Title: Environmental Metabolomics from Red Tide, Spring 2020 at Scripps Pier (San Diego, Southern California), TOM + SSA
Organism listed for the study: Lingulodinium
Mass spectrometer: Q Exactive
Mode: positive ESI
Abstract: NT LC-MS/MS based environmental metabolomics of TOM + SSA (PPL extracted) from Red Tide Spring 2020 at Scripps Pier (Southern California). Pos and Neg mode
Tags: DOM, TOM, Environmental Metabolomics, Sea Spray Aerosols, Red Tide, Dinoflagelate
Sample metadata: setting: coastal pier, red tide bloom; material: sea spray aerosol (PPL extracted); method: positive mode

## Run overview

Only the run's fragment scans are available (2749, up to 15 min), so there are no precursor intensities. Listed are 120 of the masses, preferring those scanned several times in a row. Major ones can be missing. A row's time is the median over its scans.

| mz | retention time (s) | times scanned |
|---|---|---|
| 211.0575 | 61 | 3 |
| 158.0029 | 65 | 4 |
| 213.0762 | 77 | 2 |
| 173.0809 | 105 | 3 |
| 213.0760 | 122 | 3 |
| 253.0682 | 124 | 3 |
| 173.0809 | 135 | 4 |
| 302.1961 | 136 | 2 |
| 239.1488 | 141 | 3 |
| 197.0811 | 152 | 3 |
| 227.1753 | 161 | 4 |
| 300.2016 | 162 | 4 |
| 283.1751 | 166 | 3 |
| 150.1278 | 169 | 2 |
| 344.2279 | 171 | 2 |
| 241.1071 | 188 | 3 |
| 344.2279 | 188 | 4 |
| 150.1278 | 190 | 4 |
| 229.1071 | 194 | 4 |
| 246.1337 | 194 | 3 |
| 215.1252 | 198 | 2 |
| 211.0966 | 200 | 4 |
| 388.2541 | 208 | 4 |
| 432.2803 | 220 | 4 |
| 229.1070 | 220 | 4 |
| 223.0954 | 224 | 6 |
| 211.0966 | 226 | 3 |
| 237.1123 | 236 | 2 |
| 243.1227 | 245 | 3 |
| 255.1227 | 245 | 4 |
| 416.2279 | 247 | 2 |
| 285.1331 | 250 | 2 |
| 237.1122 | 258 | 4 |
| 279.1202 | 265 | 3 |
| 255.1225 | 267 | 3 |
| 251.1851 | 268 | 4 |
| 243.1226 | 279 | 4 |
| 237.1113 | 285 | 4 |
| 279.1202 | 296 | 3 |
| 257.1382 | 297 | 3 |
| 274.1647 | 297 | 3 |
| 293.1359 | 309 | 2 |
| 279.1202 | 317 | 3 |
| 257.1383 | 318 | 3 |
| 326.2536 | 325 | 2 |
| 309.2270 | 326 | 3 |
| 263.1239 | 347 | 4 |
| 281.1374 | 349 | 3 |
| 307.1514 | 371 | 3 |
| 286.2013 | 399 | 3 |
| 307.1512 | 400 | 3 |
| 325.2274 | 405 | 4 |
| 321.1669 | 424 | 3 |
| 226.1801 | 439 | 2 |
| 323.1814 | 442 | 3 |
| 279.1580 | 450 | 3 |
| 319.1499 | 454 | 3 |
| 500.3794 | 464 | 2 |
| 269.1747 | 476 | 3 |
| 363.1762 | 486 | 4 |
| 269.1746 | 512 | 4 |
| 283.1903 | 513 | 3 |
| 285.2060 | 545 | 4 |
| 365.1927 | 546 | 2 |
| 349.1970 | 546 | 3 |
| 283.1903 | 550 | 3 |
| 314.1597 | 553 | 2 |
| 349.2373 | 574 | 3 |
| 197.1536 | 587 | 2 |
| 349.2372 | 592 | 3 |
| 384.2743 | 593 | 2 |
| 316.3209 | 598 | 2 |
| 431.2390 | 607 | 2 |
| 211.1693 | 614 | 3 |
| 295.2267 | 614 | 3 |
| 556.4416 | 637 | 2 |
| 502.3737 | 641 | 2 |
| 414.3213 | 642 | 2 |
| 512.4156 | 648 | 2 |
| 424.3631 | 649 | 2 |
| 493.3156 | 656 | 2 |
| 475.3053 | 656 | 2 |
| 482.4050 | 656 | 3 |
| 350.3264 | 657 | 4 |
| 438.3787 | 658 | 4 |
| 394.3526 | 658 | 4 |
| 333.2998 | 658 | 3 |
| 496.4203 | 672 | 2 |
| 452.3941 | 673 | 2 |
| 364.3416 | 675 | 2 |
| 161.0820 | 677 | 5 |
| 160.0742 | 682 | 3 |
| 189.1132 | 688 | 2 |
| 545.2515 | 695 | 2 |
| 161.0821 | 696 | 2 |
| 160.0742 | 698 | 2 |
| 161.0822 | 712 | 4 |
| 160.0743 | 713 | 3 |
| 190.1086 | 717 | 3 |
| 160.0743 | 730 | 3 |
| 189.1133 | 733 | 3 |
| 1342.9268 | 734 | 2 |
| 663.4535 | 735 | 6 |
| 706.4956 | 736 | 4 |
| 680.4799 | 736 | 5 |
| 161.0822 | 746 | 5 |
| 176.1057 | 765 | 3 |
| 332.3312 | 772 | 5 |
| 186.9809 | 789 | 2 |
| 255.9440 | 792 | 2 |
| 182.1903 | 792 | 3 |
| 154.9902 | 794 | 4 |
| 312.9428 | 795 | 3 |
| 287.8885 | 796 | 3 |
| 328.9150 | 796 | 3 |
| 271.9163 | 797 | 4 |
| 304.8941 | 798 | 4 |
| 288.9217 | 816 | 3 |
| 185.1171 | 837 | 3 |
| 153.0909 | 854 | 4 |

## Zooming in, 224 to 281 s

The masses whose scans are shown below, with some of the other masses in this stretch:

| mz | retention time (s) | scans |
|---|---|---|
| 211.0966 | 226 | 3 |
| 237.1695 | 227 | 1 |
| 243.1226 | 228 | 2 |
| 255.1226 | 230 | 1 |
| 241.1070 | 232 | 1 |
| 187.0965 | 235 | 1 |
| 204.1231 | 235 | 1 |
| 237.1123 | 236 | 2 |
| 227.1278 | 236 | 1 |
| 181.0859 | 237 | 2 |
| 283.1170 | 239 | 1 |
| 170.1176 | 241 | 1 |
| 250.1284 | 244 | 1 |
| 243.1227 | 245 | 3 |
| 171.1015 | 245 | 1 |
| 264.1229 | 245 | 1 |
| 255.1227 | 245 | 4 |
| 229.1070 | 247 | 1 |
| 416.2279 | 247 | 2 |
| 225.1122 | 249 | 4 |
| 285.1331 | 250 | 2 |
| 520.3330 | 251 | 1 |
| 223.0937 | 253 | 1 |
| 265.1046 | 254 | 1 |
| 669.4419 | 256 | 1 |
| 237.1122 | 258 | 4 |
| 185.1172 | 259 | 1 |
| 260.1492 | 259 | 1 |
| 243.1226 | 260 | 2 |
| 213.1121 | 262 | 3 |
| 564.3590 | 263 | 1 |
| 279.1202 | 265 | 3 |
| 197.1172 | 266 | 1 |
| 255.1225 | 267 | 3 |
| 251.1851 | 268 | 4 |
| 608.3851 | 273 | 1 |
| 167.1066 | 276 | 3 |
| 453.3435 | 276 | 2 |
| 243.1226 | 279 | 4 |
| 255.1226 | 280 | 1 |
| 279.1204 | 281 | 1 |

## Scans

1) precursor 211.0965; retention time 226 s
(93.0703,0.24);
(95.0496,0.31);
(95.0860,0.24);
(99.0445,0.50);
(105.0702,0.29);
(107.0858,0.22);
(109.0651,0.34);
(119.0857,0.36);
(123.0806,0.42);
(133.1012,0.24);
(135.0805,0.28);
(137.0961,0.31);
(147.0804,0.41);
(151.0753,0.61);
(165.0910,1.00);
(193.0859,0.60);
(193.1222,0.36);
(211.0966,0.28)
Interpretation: Ion formula C11H15O4+; adduct and structure open.
Annotated peaks: 93.0703 = C7H9+ | 95.0496 = C6H7O+ | 95.0860 = C7H11+ | 99.0445 = C5H7O2+ | 105.0702 = C8H9+ | 107.0858 = C8H11+ | 109.0651 = C7H9O+ | 119.0857 = C9H11+ loss of C2H4O4 | 147.0804 = C10H11O+ loss of CH2O2 + H2O | 151.0753 = C9H11O2+ loss of C2H4O2 | 165.0910 = C10H13O2+ loss of CH2O2 | 193.0859 = C11H13O3+ loss of H2O | 211.0966 = C11H15O4+ (precursor)

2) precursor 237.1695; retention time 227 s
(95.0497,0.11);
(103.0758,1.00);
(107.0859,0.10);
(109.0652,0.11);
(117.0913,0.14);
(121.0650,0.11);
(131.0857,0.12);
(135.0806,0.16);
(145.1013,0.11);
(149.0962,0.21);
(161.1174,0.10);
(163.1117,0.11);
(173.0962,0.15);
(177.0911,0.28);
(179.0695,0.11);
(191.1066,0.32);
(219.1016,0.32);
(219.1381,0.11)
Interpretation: Ion C11H25O5+, likely [M+H]+ of C11H24O5; structure open.
Annotated peaks: 95.0497 = C6H7O+ | 103.0758 = C5H11O2+ | 107.0859 = C8H11+ | 109.0652 = C7H9O+ | 117.0913 = C6H13O2+ | 121.0650 = C8H9O+ | 161.1174 = C8H17O3+ loss of C3H8O2

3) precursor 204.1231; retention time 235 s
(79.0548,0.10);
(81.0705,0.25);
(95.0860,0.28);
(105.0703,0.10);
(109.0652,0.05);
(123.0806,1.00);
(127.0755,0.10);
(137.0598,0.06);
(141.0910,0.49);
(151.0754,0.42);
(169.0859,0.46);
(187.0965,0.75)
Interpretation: Ion C9H18NO4+, likely [M+NH4]+ of C9H14O4; structure open.
Annotated peaks: 79.0548 = C6H7+ | 81.0705 = C6H9+ | 95.0860 = C7H11+ | 105.0703 = C8H9+ | 109.0652 = C7H9O+ | 127.0755 = C7H11O2+ loss of C2H7NO2 | 137.0598 = C8H9O2+ | 141.0910 = C8H13O2+ loss of CH5NO2 | 151.0754 = C9H11O2+ loss of 2 H2O + NH3 | 169.0859 = C9H13O3+ loss of H2O + NH3 | 187.0965 = C9H15O4+ loss of NH3

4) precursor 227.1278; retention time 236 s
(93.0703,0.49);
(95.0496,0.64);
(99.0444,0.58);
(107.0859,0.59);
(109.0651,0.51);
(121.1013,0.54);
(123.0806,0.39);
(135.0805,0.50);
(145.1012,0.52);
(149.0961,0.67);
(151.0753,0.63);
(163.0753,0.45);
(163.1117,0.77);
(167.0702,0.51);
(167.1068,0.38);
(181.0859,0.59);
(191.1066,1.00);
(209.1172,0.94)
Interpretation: Ion C12H19O4+, likely [M+H]+ of C12H18O4; structure open.
Annotated peaks: 93.0703 = C7H9+ | 95.0496 = C6H7O+ | 99.0444 = C5H7O2+ | 107.0859 = C8H11+ | 109.0651 = C7H9O+ | 145.1012 = C11H13+ | 151.0753 = C9H11O2+ loss of C3H8O2 | 163.0753 = C10H11O2+ | 163.1117 = C11H15O+ loss of CH2O2 + H2O | 167.0702 = C9H11O3+ loss of C3H8O | 167.1068 = C10H15O2+ loss of C2H4O2 | 181.0859 = C10H13O3+ loss of C2H6O | 191.1066 = C12H15O2+ loss of 2 H2O | 209.1172 = C12H17O3+ loss of H2O

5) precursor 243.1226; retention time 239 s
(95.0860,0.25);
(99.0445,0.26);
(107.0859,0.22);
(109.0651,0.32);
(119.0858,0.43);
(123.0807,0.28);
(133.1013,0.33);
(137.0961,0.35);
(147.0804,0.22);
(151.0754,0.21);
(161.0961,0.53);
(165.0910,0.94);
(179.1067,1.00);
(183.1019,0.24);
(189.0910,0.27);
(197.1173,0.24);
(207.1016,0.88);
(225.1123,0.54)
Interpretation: Ion C12H19O5+, likely [M+H]+ of C12H18O5; structure open.
Annotated peaks: 95.0860 = C7H11+ | 99.0445 = C5H7O2+ | 107.0859 = C8H11+ | 109.0651 = C7H9O+ | 119.0858 = C9H11+ | 147.0804 = C10H11O+ | 151.0754 = C9H11O2+ loss of C3H8O3 | 161.0961 = C11H13O+ | 165.0910 = C10H13O2+ loss of C2H6O3 | 179.1067 = C11H15O2+ loss of CH2O2 + H2O | 183.1019 = C10H15O3+ loss of C2H4O2 | 189.0910 = C12H13O2+ loss of 3 H2O | 197.1173 = C11H17O3+ loss of CH2O2 | 207.1016 = C12H15O3+ loss of 2 H2O | 225.1123 = C12H17O4+ loss of H2O

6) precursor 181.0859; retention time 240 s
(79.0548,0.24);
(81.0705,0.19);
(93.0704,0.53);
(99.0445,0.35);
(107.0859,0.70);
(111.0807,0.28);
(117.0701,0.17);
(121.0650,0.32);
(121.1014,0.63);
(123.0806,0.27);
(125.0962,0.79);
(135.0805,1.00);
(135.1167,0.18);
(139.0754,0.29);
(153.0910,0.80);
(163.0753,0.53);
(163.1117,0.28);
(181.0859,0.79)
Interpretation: Level 3: related to the [M+H]+ ion of 2-(hydroxymethyl)benzoic acid, O=C(O)c1ccccc1CO, with +C2H4 (+28.0313 Da). That gives C10H12O3 ([M+H]+). The scaffold is a hypothesis.
Annotated peaks: 79.0548 = C6H7+ | 81.0705 = C6H9+ | 93.0704 = C7H9+ loss of C3H4O3 | 99.0445 = C5H7O2+ loss of C5H6O | 107.0859 = C8H11+ loss of C2H2O3 | 111.0807 = C7H11O+ loss of C3H2O2 | 121.0650 = C8H9O+ loss of C2H4O2 | 125.0962 = C8H13O+ loss of C2O2 | 139.0754 = C8H11O2+ loss of C2H2O | 153.0910 = C9H13O2+ loss of CO | 163.0753 = C10H11O2+ loss of H2O | 181.0859 = C10H13O3+ (precursor)

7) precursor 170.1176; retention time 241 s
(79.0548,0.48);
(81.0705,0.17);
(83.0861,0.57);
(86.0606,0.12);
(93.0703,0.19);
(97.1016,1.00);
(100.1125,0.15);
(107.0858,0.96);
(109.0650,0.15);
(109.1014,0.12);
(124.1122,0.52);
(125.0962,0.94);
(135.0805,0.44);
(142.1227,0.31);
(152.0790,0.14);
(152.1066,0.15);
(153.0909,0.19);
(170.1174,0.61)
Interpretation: Ion formula C9H16NO2+; adduct and structure open.
Chance of each structure for C9H17NO3 [M+H-H2O]+: 9-amino-9-oxononanoic acid, NC(=O)CCCCCCCC(=O)O 0.10 | other 0.90
Annotated peaks: 79.0548 = C6H7+ loss of C3H9NO2 | 81.0705 = C6H9+ loss of C3H7NO2 | 83.0861 = C6H11+ loss of C3H5NO2 | 86.0606 = C4H8NO+ loss of C5H8O | 93.0703 = C7H9+ loss of C2H7NO2 | 97.1016 = C7H13+ loss of C2H3NO2 | 100.1125 = C6H14N+ loss of C3H2O2 | 107.0858 = C8H11+ loss of CH5NO2 | 109.0650 = C7H9O+ loss of C2H7NO | 109.1014 = C8H13+ loss of CH3NO2 | 124.1122 = C8H14N+ loss of CH2O2 | 125.0962 = C8H13O+ loss of CH3NO | 142.1227 = C8H16NO+ loss of CO | 152.1066 = C9H14NO+ loss of H2O | 153.0909 = C9H13O2+ loss of NH3 | 170.1174 = C9H16NO2+ (precursor)

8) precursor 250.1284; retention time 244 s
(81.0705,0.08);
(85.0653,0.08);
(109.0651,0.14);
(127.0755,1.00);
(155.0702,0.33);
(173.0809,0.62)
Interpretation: Ion C10H20NO6+, likely [M+NH4]+ of C10H16O6; structure open.
Chance of each structure for C10H16O6 [M+NH4]+: 4-acetyloxyoctanedioic acid, CC(=O)OC(CCCC(=O)O)CCC(=O)O 0.10 | other 0.90
Annotated peaks: 81.0705 = C6H9+ | 85.0653 = C5H9O+ | 109.0651 = C7H9O+ | 127.0755 = C7H11O2+ | 155.0702 = C8H11O3+ | 173.0809 = C8H13O4+ loss of C2H7NO2

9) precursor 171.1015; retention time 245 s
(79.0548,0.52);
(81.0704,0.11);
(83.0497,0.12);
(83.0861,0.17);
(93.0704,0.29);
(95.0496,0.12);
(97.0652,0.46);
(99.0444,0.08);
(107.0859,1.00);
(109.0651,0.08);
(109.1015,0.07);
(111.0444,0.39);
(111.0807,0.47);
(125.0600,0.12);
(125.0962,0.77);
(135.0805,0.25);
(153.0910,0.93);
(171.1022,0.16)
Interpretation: Ion C9H15O3+, likely [M+H]+ of C9H14O3; structure open.
Annotated peaks: 79.0548 = C6H7+ loss of C3H8O3 | 81.0704 = C6H9+ loss of C3H6O3 | 83.0497 = C5H7O+ loss of C4H8O2 | 83.0861 = C6H11+ loss of C3H4O3 | 93.0704 = C7H9+ loss of C2H6O3 | 95.0496 = C6H7O+ loss of C3H8O2 | 97.0652 = C6H9O+ loss of C3H6O2 | 99.0444 = C5H7O2+ loss of C4H8O | 107.0859 = C8H11+ loss of CH2O2 + H2O | 109.0651 = C7H9O+ loss of C2H6O2 | 109.1015 = C8H13+ loss of CH2O3 | 111.0444 = C6H7O2+ loss of C3H8O | 111.0807 = C7H11O+ loss of C2H4O2 | 125.0600 = C7H9O2+ loss of C2H6O | 125.0962 = C8H13O+ loss of CH2O2 | 153.0910 = C9H13O2+ loss of H2O | 171.1022 = C9H15O3+ (precursor)

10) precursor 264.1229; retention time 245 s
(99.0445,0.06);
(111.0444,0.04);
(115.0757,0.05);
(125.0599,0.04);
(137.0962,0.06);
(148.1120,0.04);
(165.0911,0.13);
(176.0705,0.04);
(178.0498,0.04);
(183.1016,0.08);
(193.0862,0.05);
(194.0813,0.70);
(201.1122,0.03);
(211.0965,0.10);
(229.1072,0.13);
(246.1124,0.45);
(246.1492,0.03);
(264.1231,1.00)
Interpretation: Ion formula C14H18NO4+; adduct and structure open.
Chance of each structure for C14H17NO4 [M+H]+: N-(7-acetyl-2,3-dihydro-1,4-benzodioxin-6-yl)butanamide, CCCC(=O)Nc1cc2c(cc1C(C)=O)OCCO2 0.17 | CC=CC(O)C1OC(=O)CC1Nc1ccc(O)cc1 (in silico) 0.05 | other 0.78
Annotated peaks: 99.0445 = C5H7O2+ | 111.0444 = C6H7O2+ | 115.0757 = C6H11O2+ | 125.0599 = C7H9O2+ | 148.1120 = C10H14N+ | 165.0911 = C10H13O2+ loss of C4H5NO2 | 176.0705 = C10H10NO2+ loss of C4H8O2 | 178.0498 = C9H8NO3+ loss of C5H10O | 183.1016 = C10H15O3+ loss of C4H3NO | 193.0862 = C11H13O3+ loss of C3H5NO | 194.0813 = C10H12NO3+ loss of C4H6O | 211.0965 = C11H15O4+ loss of C3H3N | 246.1124 = C14H16NO3+ loss of H2O | 264.1231 = C14H18NO4+ (precursor)

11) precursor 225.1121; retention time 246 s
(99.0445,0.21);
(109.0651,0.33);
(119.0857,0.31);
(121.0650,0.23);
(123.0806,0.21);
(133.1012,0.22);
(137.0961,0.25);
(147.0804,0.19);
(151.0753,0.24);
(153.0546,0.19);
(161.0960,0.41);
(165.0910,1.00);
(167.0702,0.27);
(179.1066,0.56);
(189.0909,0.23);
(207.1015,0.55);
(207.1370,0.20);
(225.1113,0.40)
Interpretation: Ion formula C12H17O4+; adduct and structure open.
Annotated peaks: 99.0445 = C5H7O2+ | 109.0651 = C7H9O+ | 119.0857 = C9H11+ | 121.0650 = C8H9O+ | 147.0804 = C10H11O+ loss of C2H6O3 | 151.0753 = C9H11O2+ loss of C3H6O2 | 153.0546 = C8H9O3+ loss of C4H8O | 161.0960 = C11H13O+ loss of CH2O2 + H2O | 165.0910 = C10H13O2+ loss of C2H4O2 | 167.0702 = C9H11O3+ loss of C3H6O | 179.1066 = C11H15O2+ loss of CH2O2 | 189.0909 = C12H13O2+ loss of 2 H2O | 207.1015 = C12H15O3+ loss of H2O | 225.1113 = C12H17O4+ (precursor)

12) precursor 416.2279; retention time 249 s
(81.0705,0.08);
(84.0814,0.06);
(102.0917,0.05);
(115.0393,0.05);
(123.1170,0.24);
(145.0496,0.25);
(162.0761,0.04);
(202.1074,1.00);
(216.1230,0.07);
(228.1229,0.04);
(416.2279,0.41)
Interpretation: Ion formula C20H34NO8+; adduct and structure open.
Annotated peaks: 81.0705 = C6H9+ | 84.0814 = C5H10N+ | 102.0917 = C5H12NO+ | 115.0393 = C5H7O3+ | 123.1170 = C9H15+ | 145.0496 = C6H9O4+ | 162.0761 = C6H12NO4+ | 202.1074 = C9H16NO4+ | 216.1230 = C10H18NO4+ | 228.1229 = C11H18NO4+ | 416.2279 = C20H34NO8+ (precursor)

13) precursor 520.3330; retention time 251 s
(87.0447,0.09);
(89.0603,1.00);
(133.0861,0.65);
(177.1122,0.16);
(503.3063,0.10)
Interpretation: [M+NH4]+, C22H46O12, OCCOCCOCCOCCOCCOCCOCCOCCOCCOCCOCCO, undecaethylene glycol [level 2].
Annotated peaks: 87.0447 = C4H7O2+ | 89.0603 = C4H9O2+ | 177.1122 = C8H17O4+ | 503.3063 = C22H47O12+ loss of NH3

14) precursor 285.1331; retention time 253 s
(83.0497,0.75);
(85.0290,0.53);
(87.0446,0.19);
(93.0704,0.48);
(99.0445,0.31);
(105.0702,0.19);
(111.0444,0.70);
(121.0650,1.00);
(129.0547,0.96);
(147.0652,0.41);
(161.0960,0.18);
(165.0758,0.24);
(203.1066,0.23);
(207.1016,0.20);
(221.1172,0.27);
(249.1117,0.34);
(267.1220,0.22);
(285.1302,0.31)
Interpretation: Ion C14H21O6+, likely [M+H]+ of C14H20O6; structure open.
Annotated peaks: 83.0497 = C5H7O+ | 85.0290 = C4H5O2+ | 87.0446 = C4H7O2+ | 93.0704 = C7H9+ | 99.0445 = C5H7O2+ | 105.0702 = C8H9+ | 111.0444 = C6H7O2+ | 121.0650 = C8H9O+ | 129.0547 = C6H9O3+ | 147.0652 = C6H11O4+ | 161.0960 = C11H13O+ | 165.0758 = C6H13O5+ | 203.1066 = C13H15O2+ | 207.1016 = C12H15O3+ loss of C2H6O3 | 221.1172 = C13H17O3+ loss of CH2O2 + H2O | 249.1117 = C14H17O4+ loss of 2 H2O

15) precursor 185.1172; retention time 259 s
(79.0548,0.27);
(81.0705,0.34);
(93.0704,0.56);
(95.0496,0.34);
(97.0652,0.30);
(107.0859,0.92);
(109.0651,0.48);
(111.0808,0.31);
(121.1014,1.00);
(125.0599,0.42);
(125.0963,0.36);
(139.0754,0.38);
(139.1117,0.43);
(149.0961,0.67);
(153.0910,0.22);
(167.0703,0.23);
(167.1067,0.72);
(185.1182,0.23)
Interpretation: Ion C10H17O3+, likely [M+H]+ of C10H16O3; structure open.
Annotated peaks: 79.0548 = C6H7+ | 81.0705 = C6H9+ | 93.0704 = C7H9+ loss of C3H8O3 | 95.0496 = C6H7O+ loss of C4H10O2 | 97.0652 = C6H9O+ loss of C4H8O2 | 107.0859 = C8H11+ loss of C2H6O3 | 109.0651 = C7H9O+ loss of C3H8O2 | 111.0808 = C7H11O+ loss of C3H6O2 | 125.0599 = C7H9O2+ loss of C3H8O | 125.0963 = C8H13O+ loss of C2H4O2 | 139.0754 = C8H11O2+ loss of C2H6O | 139.1117 = C9H15O+ loss of CH2O2 | 153.0910 = C9H13O2+ loss of CH4O | 167.1067 = C10H15O2+ loss of H2O | 185.1182 = C10H17O3+ (precursor)

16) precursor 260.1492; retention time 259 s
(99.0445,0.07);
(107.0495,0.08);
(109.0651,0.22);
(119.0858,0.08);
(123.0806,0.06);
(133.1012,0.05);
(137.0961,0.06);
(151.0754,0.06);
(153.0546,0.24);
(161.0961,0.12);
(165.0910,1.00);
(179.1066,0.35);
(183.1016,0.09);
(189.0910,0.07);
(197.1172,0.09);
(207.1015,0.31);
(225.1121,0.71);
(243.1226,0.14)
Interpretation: Ion formula C12H22NO5+; adduct and structure open.
Annotated peaks: 99.0445 = C5H7O2+ | 107.0495 = C7H7O+ | 109.0651 = C7H9O+ | 119.0858 = C9H11+ | 151.0754 = C9H11O2+ | 161.0961 = C11H13O+ | 165.0910 = C10H13O2+ | 179.1066 = C11H15O2+ | 183.1016 = C10H15O3+ loss of C2H7NO2 | 189.0910 = C12H13O2+ | 197.1172 = C11H17O3+ loss of CH5NO2 | 207.1015 = C12H15O3+ loss of 2 H2O + NH3 | 225.1121 = C12H17O4+ loss of H2O + NH3 | 243.1226 = C12H19O5+ loss of NH3

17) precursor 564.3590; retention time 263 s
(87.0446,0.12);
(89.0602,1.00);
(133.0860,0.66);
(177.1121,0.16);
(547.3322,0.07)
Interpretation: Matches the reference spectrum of dodecaethylene glycol. Formula C24H50O13, ion [M+NH4]+, structure OCCOCCOCCOCCOCCOCCOCCOCCOCCOCCOCCOCCO. A positional isomer or stereoisomer could give the same spectrum.
Annotated peaks: 87.0446 = C4H7O2+ | 89.0602 = C4H9O2+ | 177.1121 = C8H17O4+ | 547.3322 = C24H51O13+ loss of NH3

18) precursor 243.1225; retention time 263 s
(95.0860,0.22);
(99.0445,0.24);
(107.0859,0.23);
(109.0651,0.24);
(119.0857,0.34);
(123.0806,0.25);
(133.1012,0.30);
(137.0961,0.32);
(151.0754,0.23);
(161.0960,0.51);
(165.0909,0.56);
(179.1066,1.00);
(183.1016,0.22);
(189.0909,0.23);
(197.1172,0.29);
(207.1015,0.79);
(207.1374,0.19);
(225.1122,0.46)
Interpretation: Ion C12H19O5+, likely [M+H]+ of C12H18O5; structure open.
Annotated peaks: 95.0860 = C7H11+ | 99.0445 = C5H7O2+ | 107.0859 = C8H11+ | 109.0651 = C7H9O+ | 119.0857 = C9H11+ | 151.0754 = C9H11O2+ loss of C3H8O3 | 161.0960 = C11H13O+ | 165.0909 = C10H13O2+ loss of C2H6O3 | 179.1066 = C11H15O2+ loss of CH2O2 + H2O | 183.1016 = C10H15O3+ loss of C2H4O2 | 189.0909 = C12H13O2+ loss of 3 H2O | 197.1172 = C11H17O3+ loss of CH2O2 | 207.1015 = C12H15O3+ loss of 2 H2O | 225.1122 = C12H17O4+ loss of H2O

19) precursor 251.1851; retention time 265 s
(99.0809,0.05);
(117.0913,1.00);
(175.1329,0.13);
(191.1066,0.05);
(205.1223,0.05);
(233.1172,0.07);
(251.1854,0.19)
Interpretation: Ion C12H27O5+, likely [M+H]+ of C12H26O5; structure open. Likely class: Organooxygen compounds.
Chance of each structure for C12H26O5 [M+H]+: Tetrapropylene glycol, CC(O)COC(C)COC(C)COC(C)CO 0.16 | 3-[3-[3-(3-hydroxypropoxy)propoxy]propoxy]propan-1-ol, OCCCOCCCOCCCOCCCO 0.07 | CC(O)COC(C)COCC(C)OCC(C)O 0.06 | CC(O)COCC(C)OC(C)COCC(C)O 0.04 | other 0.67
Annotated peaks: 99.0809 = C6H11O+ | 117.0913 = C6H13O2+ | 175.1329 = C9H19O3+ loss of C3H8O2 | 251.1854 = C12H27O5+ (precursor)

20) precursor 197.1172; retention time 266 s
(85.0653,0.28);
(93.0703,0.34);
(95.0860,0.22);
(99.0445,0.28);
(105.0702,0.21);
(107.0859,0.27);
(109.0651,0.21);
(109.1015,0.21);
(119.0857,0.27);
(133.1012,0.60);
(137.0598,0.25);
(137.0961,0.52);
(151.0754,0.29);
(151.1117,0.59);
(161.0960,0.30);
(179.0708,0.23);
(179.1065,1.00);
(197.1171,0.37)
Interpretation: Ion formula C11H17O3+; adduct and structure open.
Annotated peaks: 85.0653 = C5H9O+ | 93.0703 = C7H9+ | 95.0860 = C7H11+ | 99.0445 = C5H7O2+ loss of C6H10O | 105.0702 = C8H9+ loss of C3H8O3 | 107.0859 = C8H11+ loss of C3H6O3 | 109.0651 = C7H9O+ loss of C4H8O2 | 109.1015 = C8H13+ loss of C3H4O3 | 119.0857 = C9H11+ loss of C2H6O3 | 137.0598 = C8H9O2+ loss of C3H8O | 151.0754 = C9H11O2+ loss of C2H6O | 151.1117 = C10H15O+ loss of CH2O2 | 161.0960 = C11H13O+ loss of 2 H2O | 179.1065 = C11H15O2+ loss of H2O | 197.1171 = C11H17O3+ (precursor)

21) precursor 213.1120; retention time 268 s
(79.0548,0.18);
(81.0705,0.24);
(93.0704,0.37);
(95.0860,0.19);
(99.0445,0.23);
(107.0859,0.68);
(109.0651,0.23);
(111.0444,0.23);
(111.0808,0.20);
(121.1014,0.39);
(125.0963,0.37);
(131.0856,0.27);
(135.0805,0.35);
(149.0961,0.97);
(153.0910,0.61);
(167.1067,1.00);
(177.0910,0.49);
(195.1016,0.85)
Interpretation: Ion formula C11H17O4+; adduct and structure open.
Annotated peaks: 79.0548 = C6H7+ | 81.0705 = C6H9+ | 93.0704 = C7H9+ | 95.0860 = C7H11+ | 99.0445 = C5H7O2+ | 107.0859 = C8H11+ | 109.0651 = C7H9O+ | 111.0444 = C6H7O2+ | 111.0808 = C7H11O+ | 125.0963 = C8H13O+ loss of C3H4O3 | 131.0856 = C10H11+ | 153.0910 = C9H13O2+ loss of C2H4O2 | 167.1067 = C10H15O2+ loss of CH2O2 | 177.0910 = C11H13O2+ loss of 2 H2O | 195.1016 = C11H15O3+ loss of H2O

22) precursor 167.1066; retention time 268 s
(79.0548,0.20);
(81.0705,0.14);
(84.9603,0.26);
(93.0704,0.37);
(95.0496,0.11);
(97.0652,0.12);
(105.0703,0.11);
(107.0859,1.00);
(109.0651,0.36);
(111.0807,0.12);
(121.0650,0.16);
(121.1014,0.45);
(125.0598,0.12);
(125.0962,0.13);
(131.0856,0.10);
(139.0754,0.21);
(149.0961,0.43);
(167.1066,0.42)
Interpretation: Ion formula C10H15O2+; adduct and structure open.
Annotated peaks: 79.0548 = C6H7+ loss of C4H8O2 | 81.0705 = C6H9+ loss of C4H6O2 | 93.0704 = C7H9+ loss of C3H6O2 | 95.0496 = C6H7O+ loss of C4H8O | 97.0652 = C6H9O+ loss of C4H6O | 105.0703 = C8H9+ loss of C2H6O2 | 107.0859 = C8H11+ loss of C2H4O2 | 109.0651 = C7H9O+ loss of C3H6O | 111.0807 = C7H11O+ loss of C3H4O | 121.0650 = C8H9O+ loss of C2H6O | 125.0598 = C7H9O2+ loss of C3H6 | 125.0962 = C8H13O+ loss of C2H2O | 131.0856 = C10H11+ loss of 2 H2O | 139.0754 = C8H11O2+ loss of C2H4 | 167.1066 = C10H15O2+ (precursor)

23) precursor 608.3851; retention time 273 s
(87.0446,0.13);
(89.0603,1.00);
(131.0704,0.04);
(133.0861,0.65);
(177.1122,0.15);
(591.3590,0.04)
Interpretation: Formula C26H54O14, ion [M+NH4]+. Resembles HO-PEG13-OH (OCCOCCOCCOCCOCCOCCOCCOCCOCCOCCOCCOCCOCCO) but not peak for peak; possibly an isomer.
Annotated peaks: 87.0446 = C4H7O2+ | 89.0603 = C4H9O2+ | 177.1122 = C8H17O4+

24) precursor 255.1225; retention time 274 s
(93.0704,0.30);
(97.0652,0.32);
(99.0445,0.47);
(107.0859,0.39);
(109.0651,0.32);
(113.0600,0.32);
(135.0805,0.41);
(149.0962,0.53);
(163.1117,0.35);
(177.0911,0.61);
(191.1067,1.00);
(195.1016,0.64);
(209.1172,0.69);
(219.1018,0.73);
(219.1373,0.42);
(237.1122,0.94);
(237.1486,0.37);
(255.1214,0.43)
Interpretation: Ion formula C13H19O5+; adduct and structure open.
Annotated peaks: 93.0704 = C7H9+ | 97.0652 = C6H9O+ | 99.0445 = C5H7O2+ | 107.0859 = C8H11+ | 109.0651 = C7H9O+ | 113.0600 = C6H9O2+ | 163.1117 = C11H15O+ loss of C2H4O4 | 177.0911 = C11H13O2+ loss of C2H6O3 | 191.1067 = C12H15O2+ loss of CH2O2 + H2O | 195.1016 = C11H15O3+ loss of C2H4O2 | 209.1172 = C12H17O3+ loss of CH2O2 | 219.1018 = C13H15O3+ loss of 2 H2O | 237.1122 = C13H17O4+ loss of H2O | 255.1214 = C13H19O5+ (precursor)

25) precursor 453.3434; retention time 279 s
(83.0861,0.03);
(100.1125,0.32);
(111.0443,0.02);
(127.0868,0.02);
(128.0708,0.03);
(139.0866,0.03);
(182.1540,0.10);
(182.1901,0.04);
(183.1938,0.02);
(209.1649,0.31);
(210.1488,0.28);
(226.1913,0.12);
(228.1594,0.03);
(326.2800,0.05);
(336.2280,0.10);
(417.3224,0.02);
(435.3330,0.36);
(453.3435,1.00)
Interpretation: Ion formula C24H45N4O4+; adduct and structure open.
Annotated peaks: 83.0861 = C6H11+ | 100.1125 = C6H14N+ | 111.0443 = C6H7O2+ | 127.0868 = C6H11N2O+ | 128.0708 = C6H10NO2+ | 139.0866 = C7H11N2O+ | 182.1540 = C11H20NO+ | 182.1901 = C12H24N+ | 209.1649 = C12H21N2O+ | 210.1488 = C12H20NO2+ | 226.1913 = C12H24N3O+ | 228.1594 = C12H22NO3+ | 326.2800 = C18H36N3O2+ | 336.2280 = C18H30N3O3+ | 417.3224 = C24H41N4O2+ loss of 2 H2O | 435.3330 = C24H43N4O3+ loss of H2O | 453.3435 = C24H45N4O4+ (precursor)

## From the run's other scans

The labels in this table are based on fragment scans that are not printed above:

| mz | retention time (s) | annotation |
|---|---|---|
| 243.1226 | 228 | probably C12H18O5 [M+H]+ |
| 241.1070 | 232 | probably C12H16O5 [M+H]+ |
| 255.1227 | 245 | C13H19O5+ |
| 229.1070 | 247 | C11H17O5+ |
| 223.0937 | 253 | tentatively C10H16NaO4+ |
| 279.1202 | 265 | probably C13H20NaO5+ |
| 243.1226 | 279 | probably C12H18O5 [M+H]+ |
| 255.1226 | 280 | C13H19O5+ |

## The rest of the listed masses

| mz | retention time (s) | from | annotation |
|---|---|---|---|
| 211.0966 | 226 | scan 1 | C11H15O4+ |
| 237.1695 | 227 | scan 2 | probably C11H24O5 [M+H]+ |
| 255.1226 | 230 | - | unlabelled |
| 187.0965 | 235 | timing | probably [M+H]+ of the molecule that gives 204.1231 (C9H14O4) |
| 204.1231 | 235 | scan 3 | probably C9H14O4 [M+NH4]+ |
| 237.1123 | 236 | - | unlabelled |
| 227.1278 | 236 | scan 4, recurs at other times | probably C12H18O4 [M+H]+ (perhaps background, or a peak's tail) |
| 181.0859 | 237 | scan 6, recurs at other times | probably C10H12O3 [M+H]+ (perhaps background, or a peak's tail) |
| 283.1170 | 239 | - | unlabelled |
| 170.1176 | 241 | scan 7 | C9H16NO2+ |
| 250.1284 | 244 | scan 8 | probably C10H16O6 [M+NH4]+ |
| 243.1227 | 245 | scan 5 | probably C12H18O5 [M+H]+ |
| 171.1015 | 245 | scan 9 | probably C9H14O3 [M+H]+ |
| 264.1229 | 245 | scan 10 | C14H18NO4+ |
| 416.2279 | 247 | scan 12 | C20H34NO8+ |
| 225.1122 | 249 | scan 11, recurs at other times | C12H17O4+ (perhaps background, or a peak's tail) |
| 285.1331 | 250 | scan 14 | probably C14H20O6 [M+H]+ |
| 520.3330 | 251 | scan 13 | putatively undecaethylene glycol, C22H46O12 [M+NH4]+, usually a lab contaminant |
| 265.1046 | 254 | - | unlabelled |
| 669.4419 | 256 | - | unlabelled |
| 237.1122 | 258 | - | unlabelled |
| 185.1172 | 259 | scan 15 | probably C10H16O3 [M+H]+ |
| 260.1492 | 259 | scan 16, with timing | probably [M+NH4]+ of the molecule that gives 243.1226 (C12H18O5) |
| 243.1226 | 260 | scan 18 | probably C12H18O5 [M+H]+ |
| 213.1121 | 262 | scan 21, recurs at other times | C11H17O4+ (perhaps background, or a peak's tail) |
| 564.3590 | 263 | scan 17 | putatively dodecaethylene glycol, C24H50O13 [M+NH4]+, usually a lab contaminant |
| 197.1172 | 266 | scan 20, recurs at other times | C11H17O3+ (perhaps background, or a peak's tail) |
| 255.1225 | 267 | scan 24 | C13H19O5+ |
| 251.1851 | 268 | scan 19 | probably C12H26O5 [M+H]+ |
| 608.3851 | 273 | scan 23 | tentatively HO-PEG13-OH or an isomer, C26H54O14 [M+NH4]+, usually a lab contaminant |
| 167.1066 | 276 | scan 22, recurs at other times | C10H15O2+ (perhaps background, or a peak's tail) |
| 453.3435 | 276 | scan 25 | C24H45N4O4+ |
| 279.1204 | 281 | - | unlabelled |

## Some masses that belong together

- At 235 s, 2 masses probably come from one molecule, C9H14O4: 204.1231 [M+NH4]+ and 187.0965 [M+H]+.
- At 260 s, 2 masses probably come from one molecule, C12H18O5: 243.1226 [M+H]+ and 260.1492 [M+NH4]+.